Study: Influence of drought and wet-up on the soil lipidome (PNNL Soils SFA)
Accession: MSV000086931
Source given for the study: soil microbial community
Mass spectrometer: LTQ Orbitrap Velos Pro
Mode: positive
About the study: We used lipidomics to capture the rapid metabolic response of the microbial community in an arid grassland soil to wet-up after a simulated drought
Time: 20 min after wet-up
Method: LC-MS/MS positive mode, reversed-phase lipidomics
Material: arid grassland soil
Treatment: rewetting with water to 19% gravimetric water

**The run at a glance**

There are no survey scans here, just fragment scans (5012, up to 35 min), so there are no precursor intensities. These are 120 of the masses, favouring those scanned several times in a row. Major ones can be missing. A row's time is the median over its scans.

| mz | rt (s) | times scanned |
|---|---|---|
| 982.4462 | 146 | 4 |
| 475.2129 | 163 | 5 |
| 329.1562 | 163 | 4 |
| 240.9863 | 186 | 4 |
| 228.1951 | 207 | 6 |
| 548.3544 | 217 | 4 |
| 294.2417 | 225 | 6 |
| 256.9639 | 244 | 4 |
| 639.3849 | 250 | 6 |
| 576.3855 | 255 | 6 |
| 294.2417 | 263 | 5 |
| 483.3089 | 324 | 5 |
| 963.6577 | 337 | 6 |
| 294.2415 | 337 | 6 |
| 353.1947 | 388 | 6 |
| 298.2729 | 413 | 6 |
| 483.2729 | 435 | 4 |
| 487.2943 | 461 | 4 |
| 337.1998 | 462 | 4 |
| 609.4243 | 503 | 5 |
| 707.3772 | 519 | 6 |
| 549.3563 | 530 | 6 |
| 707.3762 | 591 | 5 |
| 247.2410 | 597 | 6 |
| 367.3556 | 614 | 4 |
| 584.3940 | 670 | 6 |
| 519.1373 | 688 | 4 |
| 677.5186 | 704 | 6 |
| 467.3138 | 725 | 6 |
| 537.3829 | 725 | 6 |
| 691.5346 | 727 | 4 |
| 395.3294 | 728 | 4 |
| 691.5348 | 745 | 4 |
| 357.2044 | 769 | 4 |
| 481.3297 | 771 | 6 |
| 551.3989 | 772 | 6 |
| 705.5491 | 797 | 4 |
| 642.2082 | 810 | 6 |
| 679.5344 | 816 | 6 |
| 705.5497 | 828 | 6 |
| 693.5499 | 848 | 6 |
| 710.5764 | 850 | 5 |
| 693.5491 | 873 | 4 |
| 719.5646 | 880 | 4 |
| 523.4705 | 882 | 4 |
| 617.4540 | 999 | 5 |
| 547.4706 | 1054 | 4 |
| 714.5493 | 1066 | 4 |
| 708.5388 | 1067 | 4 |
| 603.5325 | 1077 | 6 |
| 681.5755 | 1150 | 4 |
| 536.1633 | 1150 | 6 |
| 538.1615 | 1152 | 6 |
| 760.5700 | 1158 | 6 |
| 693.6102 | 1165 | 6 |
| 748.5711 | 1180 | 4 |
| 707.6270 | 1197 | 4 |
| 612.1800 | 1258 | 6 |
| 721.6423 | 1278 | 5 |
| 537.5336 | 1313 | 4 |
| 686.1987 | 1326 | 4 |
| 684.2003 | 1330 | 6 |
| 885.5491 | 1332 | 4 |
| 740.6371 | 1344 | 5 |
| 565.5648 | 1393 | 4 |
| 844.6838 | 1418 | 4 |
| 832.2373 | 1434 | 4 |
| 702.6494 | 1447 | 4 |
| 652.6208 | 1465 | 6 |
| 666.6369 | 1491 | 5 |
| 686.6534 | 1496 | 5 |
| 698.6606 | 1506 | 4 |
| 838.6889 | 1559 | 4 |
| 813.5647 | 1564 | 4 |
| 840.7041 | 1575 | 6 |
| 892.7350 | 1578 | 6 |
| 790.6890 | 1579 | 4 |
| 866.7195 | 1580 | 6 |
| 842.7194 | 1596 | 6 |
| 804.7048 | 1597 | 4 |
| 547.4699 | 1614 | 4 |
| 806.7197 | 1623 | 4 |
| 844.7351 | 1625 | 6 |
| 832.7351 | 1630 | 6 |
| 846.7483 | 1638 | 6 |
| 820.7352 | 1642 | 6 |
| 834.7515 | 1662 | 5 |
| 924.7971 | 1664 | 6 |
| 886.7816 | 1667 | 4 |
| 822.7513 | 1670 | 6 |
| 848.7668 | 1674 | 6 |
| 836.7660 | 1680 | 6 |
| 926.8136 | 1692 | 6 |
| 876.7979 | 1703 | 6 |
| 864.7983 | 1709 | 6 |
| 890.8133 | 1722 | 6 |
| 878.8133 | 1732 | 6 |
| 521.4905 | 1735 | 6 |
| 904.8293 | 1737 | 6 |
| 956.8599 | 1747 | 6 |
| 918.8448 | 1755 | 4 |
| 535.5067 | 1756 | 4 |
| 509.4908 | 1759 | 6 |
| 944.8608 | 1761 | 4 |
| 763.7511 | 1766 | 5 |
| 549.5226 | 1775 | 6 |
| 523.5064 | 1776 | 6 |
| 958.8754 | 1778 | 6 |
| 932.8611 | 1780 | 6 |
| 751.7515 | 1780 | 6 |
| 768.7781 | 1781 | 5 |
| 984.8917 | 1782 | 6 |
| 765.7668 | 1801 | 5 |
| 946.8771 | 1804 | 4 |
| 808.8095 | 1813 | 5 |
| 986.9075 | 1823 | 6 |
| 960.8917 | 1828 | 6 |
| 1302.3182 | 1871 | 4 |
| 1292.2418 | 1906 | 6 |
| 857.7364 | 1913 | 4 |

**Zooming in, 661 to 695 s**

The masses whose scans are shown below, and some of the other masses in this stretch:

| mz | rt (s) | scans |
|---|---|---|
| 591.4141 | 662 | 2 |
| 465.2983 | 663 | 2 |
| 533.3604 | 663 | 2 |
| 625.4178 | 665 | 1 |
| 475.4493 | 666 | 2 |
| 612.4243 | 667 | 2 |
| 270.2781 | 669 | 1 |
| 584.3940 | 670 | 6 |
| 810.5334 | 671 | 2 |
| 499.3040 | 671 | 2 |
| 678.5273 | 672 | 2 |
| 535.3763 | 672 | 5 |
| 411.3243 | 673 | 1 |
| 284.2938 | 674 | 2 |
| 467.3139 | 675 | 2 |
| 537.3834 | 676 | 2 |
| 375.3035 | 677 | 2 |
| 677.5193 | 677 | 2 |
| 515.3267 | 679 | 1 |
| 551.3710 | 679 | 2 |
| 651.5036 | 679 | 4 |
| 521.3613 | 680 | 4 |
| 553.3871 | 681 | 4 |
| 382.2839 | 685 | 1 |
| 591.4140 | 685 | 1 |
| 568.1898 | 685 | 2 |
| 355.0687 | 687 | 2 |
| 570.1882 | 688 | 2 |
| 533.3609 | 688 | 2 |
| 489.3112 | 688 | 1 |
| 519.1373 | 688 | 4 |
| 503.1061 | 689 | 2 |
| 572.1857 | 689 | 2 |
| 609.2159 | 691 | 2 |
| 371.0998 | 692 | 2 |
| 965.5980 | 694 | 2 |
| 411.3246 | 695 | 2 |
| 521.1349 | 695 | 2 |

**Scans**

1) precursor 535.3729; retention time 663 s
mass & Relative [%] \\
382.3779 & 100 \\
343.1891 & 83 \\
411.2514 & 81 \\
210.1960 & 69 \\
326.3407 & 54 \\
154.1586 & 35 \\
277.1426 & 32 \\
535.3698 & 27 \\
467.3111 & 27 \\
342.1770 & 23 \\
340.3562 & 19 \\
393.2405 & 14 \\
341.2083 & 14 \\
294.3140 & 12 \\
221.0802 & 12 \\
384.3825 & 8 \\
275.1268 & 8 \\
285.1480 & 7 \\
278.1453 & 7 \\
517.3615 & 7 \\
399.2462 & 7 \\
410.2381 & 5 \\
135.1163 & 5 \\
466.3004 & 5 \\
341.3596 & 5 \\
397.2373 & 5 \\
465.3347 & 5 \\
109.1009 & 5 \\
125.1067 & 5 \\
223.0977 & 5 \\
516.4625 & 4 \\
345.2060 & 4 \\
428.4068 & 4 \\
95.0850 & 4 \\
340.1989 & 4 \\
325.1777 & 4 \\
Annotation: Precursor loses C5H8 to 467.3111. By mass alone: 154.1586 C10H20N+, 135.1163 C10H15+.

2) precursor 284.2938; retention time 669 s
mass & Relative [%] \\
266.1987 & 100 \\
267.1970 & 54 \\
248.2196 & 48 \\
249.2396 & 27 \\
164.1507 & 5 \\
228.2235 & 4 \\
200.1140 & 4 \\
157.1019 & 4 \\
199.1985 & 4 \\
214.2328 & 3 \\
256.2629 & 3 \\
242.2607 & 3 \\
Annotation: Best ion formula, uncertain: C18H38NO+. Some main peaks are unassigned, so the spectrum may be mixed.

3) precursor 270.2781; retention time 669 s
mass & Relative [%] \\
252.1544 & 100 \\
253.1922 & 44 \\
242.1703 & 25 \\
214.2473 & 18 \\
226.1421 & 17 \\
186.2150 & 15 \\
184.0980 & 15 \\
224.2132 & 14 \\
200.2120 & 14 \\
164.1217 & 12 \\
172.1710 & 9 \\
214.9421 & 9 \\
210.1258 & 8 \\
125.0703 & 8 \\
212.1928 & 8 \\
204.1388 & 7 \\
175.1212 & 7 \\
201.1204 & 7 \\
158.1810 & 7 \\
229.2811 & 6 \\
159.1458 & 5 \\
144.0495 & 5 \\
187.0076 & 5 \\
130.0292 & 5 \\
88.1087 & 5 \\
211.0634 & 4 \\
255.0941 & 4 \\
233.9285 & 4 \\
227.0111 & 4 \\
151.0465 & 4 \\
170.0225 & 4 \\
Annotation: Best ion formula, uncertain: C17H36NO+. Some main peaks are unassigned, so the spectrum may be mixed.

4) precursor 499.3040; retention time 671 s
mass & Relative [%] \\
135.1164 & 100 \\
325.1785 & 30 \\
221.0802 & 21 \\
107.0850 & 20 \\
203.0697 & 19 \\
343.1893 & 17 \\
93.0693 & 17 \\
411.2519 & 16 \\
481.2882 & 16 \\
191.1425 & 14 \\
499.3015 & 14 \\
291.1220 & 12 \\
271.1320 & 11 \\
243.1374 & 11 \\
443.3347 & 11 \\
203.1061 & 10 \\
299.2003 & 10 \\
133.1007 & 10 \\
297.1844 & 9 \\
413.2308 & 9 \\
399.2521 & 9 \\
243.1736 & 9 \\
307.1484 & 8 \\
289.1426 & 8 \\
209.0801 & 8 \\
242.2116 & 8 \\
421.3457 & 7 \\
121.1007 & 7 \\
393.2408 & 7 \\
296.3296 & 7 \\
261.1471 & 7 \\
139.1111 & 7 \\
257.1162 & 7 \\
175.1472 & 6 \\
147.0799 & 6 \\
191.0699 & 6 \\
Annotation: C30H43O6+; most likely C30H42O6 as [M+H]+. No structure assigned. (p = 0.88).
Fragment ions: m/z 93.0693 C7H9+; m/z 107.0850 C8H11+; m/z 121.1007 C9H13+; m/z 133.1007 C10H13+; m/z 135.1164 C10H15+; m/z 139.1111 C9H15O+; m/z 147.0799 C10H11O+; m/z 175.1472 C13H19+; m/z 191.0699 C11H11O3+; m/z 191.1425 C13H19O+; m/z 203.0697 C12H11O3+; m/z 203.1061 C13H15O2+; m/z 209.0801 C11H13O4+; m/z 221.0802 C12H13O4+; m/z 243.1374 C16H19O2+; m/z 243.1736 C17H23O+; m/z 257.1162 C16H17O3+; m/z 261.1471 C16H21O3+; m/z 271.1320 C17H19O3+; m/z 289.1426 C17H21O4+; m/z 291.1220 C16H19O5+; m/z 297.1844 C20H25O2+; m/z 299.2003 C20H27O2+; m/z 325.1785 C21H25O3+; m/z 343.1893 C21H27O4+; m/z 393.2408 C26H33O3+; m/z 399.2521 C25H35O4+; m/z 411.2519 C26H35O4+; m/z 413.2308 C25H33O5+; m/z 499.3015 precursor

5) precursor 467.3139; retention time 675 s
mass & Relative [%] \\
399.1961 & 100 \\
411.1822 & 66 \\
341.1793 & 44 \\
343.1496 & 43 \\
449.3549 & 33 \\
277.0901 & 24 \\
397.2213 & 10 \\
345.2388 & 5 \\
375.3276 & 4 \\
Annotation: Best ion formula, uncertain: C30H43O4+. A better scan would help confirm this. Some main peaks are unassigned, so the spectrum may be mixed.

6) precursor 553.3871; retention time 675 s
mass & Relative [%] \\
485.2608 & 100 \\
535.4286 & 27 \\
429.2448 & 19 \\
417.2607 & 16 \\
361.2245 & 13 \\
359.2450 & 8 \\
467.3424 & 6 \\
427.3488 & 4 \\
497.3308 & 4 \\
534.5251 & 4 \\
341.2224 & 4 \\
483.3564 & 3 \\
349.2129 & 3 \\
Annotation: The ion is C35H53O5+. A better scan would help confirm this. Some main peaks are unassigned, so the spectrum may be mixed.

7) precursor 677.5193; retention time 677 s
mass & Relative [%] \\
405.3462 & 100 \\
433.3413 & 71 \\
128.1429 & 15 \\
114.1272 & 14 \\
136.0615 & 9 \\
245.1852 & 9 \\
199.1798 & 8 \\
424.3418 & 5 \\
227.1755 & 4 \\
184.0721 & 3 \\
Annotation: By mass alone: 128.1429 C8H18N+, 114.1272 C7H16N+. Tentative formulas, best first: C36H74N2O7P+, score 0.21.

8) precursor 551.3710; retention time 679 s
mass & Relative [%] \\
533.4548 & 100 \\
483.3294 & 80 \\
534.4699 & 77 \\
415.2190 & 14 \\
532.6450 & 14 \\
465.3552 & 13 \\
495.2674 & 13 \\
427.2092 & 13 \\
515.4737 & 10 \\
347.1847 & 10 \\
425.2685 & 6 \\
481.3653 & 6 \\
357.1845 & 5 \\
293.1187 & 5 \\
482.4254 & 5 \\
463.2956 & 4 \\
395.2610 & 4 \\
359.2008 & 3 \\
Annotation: The ion is C35H51O5+. A better scan would help confirm this. Some main peaks are unassigned, so the spectrum may be mixed.

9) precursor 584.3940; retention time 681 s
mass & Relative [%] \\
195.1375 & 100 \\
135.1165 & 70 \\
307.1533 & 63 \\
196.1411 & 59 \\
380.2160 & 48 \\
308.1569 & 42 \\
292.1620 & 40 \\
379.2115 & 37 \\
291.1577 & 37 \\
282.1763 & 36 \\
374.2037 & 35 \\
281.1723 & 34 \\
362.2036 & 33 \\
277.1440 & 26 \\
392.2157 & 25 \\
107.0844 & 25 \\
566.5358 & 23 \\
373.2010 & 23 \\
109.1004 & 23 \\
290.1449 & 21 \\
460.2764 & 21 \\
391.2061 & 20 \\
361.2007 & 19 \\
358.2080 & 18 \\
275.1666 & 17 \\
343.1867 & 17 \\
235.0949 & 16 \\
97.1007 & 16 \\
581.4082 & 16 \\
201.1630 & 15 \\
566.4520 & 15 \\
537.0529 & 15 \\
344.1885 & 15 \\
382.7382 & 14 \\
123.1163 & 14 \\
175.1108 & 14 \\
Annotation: By mass alone: 135.1165 C10H15+, 123.1163 C9H15+, 109.1004 C8H13+, 107.0844 C8H11+, 97.1007 C7H13+.

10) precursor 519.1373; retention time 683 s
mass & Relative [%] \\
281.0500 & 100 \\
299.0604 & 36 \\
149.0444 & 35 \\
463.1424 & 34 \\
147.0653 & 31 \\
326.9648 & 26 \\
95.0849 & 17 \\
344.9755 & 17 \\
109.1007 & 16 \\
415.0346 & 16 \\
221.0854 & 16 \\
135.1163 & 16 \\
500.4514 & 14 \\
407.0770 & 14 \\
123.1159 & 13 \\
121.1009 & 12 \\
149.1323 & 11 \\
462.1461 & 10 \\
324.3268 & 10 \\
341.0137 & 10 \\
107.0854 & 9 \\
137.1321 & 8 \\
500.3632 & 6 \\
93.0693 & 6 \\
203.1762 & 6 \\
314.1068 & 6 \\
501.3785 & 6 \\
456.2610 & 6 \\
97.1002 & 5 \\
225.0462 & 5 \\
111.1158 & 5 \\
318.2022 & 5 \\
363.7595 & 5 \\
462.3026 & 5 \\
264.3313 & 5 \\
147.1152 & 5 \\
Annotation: By mass alone: 149.1323 C11H17+, 137.1321 C10H17+, 135.1163 C10H15+, 123.1159 C9H15+, 121.1009 C9H13+, 111.1158 C8H15+, 109.1007 C8H13+, 107.0854 C8H11+, 97.1002 C7H13+, 95.0849 C7H11+, 93.0693 C7H9+.

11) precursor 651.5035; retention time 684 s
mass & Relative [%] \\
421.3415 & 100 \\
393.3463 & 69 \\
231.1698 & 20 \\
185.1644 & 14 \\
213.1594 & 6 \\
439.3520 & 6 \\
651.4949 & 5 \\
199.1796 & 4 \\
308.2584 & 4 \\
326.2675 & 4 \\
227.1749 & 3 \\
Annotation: Best ion formula, uncertain: C36H67N4O6+. (p = 0.64).
Fragment ions: m/z 185.1644 C10H21N2O+; m/z 199.1796 C11H23N2O+; m/z 213.1594 C11H21N2O2+; m/z 231.1698 C11H23N2O3+; m/z 308.2584 C19H34NO2+; m/z 393.3463 C24H45N2O2+; m/z 421.3415 C25H45N2O3+; m/z 439.3520 C25H47N2O4+

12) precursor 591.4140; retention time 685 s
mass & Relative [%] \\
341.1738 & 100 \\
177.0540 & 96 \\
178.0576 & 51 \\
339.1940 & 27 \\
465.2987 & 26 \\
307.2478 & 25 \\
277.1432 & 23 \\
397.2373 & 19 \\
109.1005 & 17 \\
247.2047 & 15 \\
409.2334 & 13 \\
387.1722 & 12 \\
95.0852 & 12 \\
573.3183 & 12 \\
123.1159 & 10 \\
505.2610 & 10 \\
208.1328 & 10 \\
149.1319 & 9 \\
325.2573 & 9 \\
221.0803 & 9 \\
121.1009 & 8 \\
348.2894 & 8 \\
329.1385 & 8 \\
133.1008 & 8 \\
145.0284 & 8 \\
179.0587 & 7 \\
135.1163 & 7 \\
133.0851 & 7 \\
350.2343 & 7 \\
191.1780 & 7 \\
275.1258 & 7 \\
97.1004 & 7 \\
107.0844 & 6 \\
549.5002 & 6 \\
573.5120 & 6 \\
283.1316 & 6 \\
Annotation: By mass alone: 149.1319 C11H17+, 135.1163 C10H15+, 133.1008 C10H13+, 123.1159 C9H15+, 121.1009 C9H13+, 109.1005 C8H13+, 107.0844 C8H11+, 97.1004 C7H13+, 95.0852 C7H11+.

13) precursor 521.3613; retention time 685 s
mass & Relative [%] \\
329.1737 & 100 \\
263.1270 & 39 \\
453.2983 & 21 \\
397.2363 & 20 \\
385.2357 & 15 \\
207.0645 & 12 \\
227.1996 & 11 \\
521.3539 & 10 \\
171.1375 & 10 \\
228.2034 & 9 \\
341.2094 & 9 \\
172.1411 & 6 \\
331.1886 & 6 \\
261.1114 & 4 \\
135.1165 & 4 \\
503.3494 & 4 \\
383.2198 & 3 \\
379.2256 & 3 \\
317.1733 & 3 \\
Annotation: Precursor loses C5H8 to 453.2983. Tentative formulas, best first: C34H49O4+, score 0.86. Under C34H49O4+: assigned product ions: 453.2983 C29H41O4+, 397.2363 C25H33O4+, 385.2357 C24H33O4+, 341.2094 C22H29O3+, 331.1886 C20H27O4+, 329.1737 C20H25O4+, 263.1270 C15H19O4+, 261.1114 C15H17O4+, 227.1996 C14H27O2+, 207.0645 C11H11O4+, 171.1375 C10H19O2+, 135.1165 C10H15+.

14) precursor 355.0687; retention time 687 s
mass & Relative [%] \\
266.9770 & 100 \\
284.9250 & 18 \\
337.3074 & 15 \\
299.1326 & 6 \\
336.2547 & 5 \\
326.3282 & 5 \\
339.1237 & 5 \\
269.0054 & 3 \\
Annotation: Reads as inorganic or metal-containing ion. A better scan would help confirm this. (p = 0.78)

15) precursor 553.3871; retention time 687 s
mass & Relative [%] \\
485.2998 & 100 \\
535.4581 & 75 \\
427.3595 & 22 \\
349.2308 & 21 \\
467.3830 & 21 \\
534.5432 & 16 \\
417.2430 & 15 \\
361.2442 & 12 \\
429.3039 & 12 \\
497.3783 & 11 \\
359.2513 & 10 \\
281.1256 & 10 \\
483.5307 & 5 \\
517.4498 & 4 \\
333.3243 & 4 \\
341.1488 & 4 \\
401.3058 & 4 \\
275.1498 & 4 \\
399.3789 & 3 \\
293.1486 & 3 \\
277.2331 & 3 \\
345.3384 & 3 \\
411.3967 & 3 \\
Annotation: The ion is C35H53O5+. A better scan would help confirm this. Some main peaks are unassigned, so the spectrum may be mixed.

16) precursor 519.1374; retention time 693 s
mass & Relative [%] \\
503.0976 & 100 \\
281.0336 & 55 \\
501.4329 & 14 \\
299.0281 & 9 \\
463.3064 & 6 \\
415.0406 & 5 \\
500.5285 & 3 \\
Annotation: Reads as siloxane background ion. A better scan would help confirm this. (p = 0.93)

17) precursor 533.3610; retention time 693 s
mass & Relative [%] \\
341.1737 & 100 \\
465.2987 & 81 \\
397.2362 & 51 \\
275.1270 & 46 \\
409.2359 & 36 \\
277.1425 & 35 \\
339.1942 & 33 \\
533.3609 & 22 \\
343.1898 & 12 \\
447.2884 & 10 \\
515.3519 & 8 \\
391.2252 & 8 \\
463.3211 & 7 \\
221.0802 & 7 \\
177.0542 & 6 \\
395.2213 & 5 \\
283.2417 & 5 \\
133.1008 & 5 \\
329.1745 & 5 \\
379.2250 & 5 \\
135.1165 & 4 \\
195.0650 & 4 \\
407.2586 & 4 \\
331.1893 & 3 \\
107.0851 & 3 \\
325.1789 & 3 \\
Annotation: Best ion formula, uncertain: C35H49O4+. (p = 0.87).
Fragment ions: m/z 133.1008 C10H13+; m/z 177.0542 C10H9O3+; m/z 221.0802 C12H13O4+; m/z 275.1270 C16H19O4+; m/z 277.1425 C16H21O4+; m/z 283.2417 C21H31+; m/z 329.1745 C20H25O4+; m/z 339.1942 C22H27O3+; m/z 341.1737 C21H25O4+; m/z 343.1898 C21H27O4+; m/z 379.2250 C25H31O3+; m/z 391.2252 C26H31O3+; m/z 395.2213 C25H31O4+; m/z 397.2362 C25H33O4+; m/z 409.2359 C26H33O4+; m/z 447.2884 C30H39O3+; m/z 463.3211 C31H43O3+; m/z 465.2987 C30H41O4+; m/z 515.3519 C35H47O3+; m/z 533.3609 precursor

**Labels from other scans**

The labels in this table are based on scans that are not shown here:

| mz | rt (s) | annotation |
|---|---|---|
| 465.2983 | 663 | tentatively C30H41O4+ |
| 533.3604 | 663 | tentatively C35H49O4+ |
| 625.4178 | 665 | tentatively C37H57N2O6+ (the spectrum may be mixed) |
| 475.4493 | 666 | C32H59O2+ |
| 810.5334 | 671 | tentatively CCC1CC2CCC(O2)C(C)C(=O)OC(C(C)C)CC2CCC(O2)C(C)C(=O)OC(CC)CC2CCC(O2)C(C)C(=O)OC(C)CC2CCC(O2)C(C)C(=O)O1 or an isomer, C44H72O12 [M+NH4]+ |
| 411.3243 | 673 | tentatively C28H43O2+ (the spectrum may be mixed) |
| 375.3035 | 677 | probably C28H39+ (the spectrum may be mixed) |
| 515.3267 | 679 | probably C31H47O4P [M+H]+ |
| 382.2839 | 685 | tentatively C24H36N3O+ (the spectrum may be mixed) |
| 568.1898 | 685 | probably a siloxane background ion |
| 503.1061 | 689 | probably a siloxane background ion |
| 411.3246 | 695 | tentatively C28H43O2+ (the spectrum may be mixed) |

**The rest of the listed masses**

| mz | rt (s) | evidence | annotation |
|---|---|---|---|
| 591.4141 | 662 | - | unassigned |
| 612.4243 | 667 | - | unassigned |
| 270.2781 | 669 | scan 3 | tentatively C17H36NO+ (the spectrum may be mixed) |
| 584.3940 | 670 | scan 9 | unassigned |
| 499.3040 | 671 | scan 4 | probably C30H42O6 [M+H]+ |
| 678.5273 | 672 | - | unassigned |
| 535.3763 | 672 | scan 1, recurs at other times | unassigned (perhaps background, or a peak's tail) |
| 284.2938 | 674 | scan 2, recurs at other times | tentatively C18H38NO+ (the spectrum may be mixed) (perhaps background, or a peak's tail) |
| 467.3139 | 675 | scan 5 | tentatively C30H43O4+ (the spectrum may be mixed) |
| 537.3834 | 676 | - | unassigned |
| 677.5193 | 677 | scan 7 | unassigned |
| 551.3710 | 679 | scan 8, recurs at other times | probably C35H51O5+ (the spectrum may be mixed) (perhaps background, or a peak's tail) |
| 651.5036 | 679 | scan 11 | tentatively C36H67N4O6+ |
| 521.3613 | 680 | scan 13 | unassigned |
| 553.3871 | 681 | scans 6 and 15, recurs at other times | probably C35H53O5+ (the spectrum may be mixed) (perhaps background, or a peak's tail) |
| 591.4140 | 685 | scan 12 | unassigned |
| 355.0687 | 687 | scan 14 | probably an inorganic or metal-containing ion |
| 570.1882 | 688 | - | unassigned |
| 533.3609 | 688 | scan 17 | tentatively C35H49O4+ |
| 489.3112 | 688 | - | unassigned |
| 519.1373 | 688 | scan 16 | probably a siloxane background ion |
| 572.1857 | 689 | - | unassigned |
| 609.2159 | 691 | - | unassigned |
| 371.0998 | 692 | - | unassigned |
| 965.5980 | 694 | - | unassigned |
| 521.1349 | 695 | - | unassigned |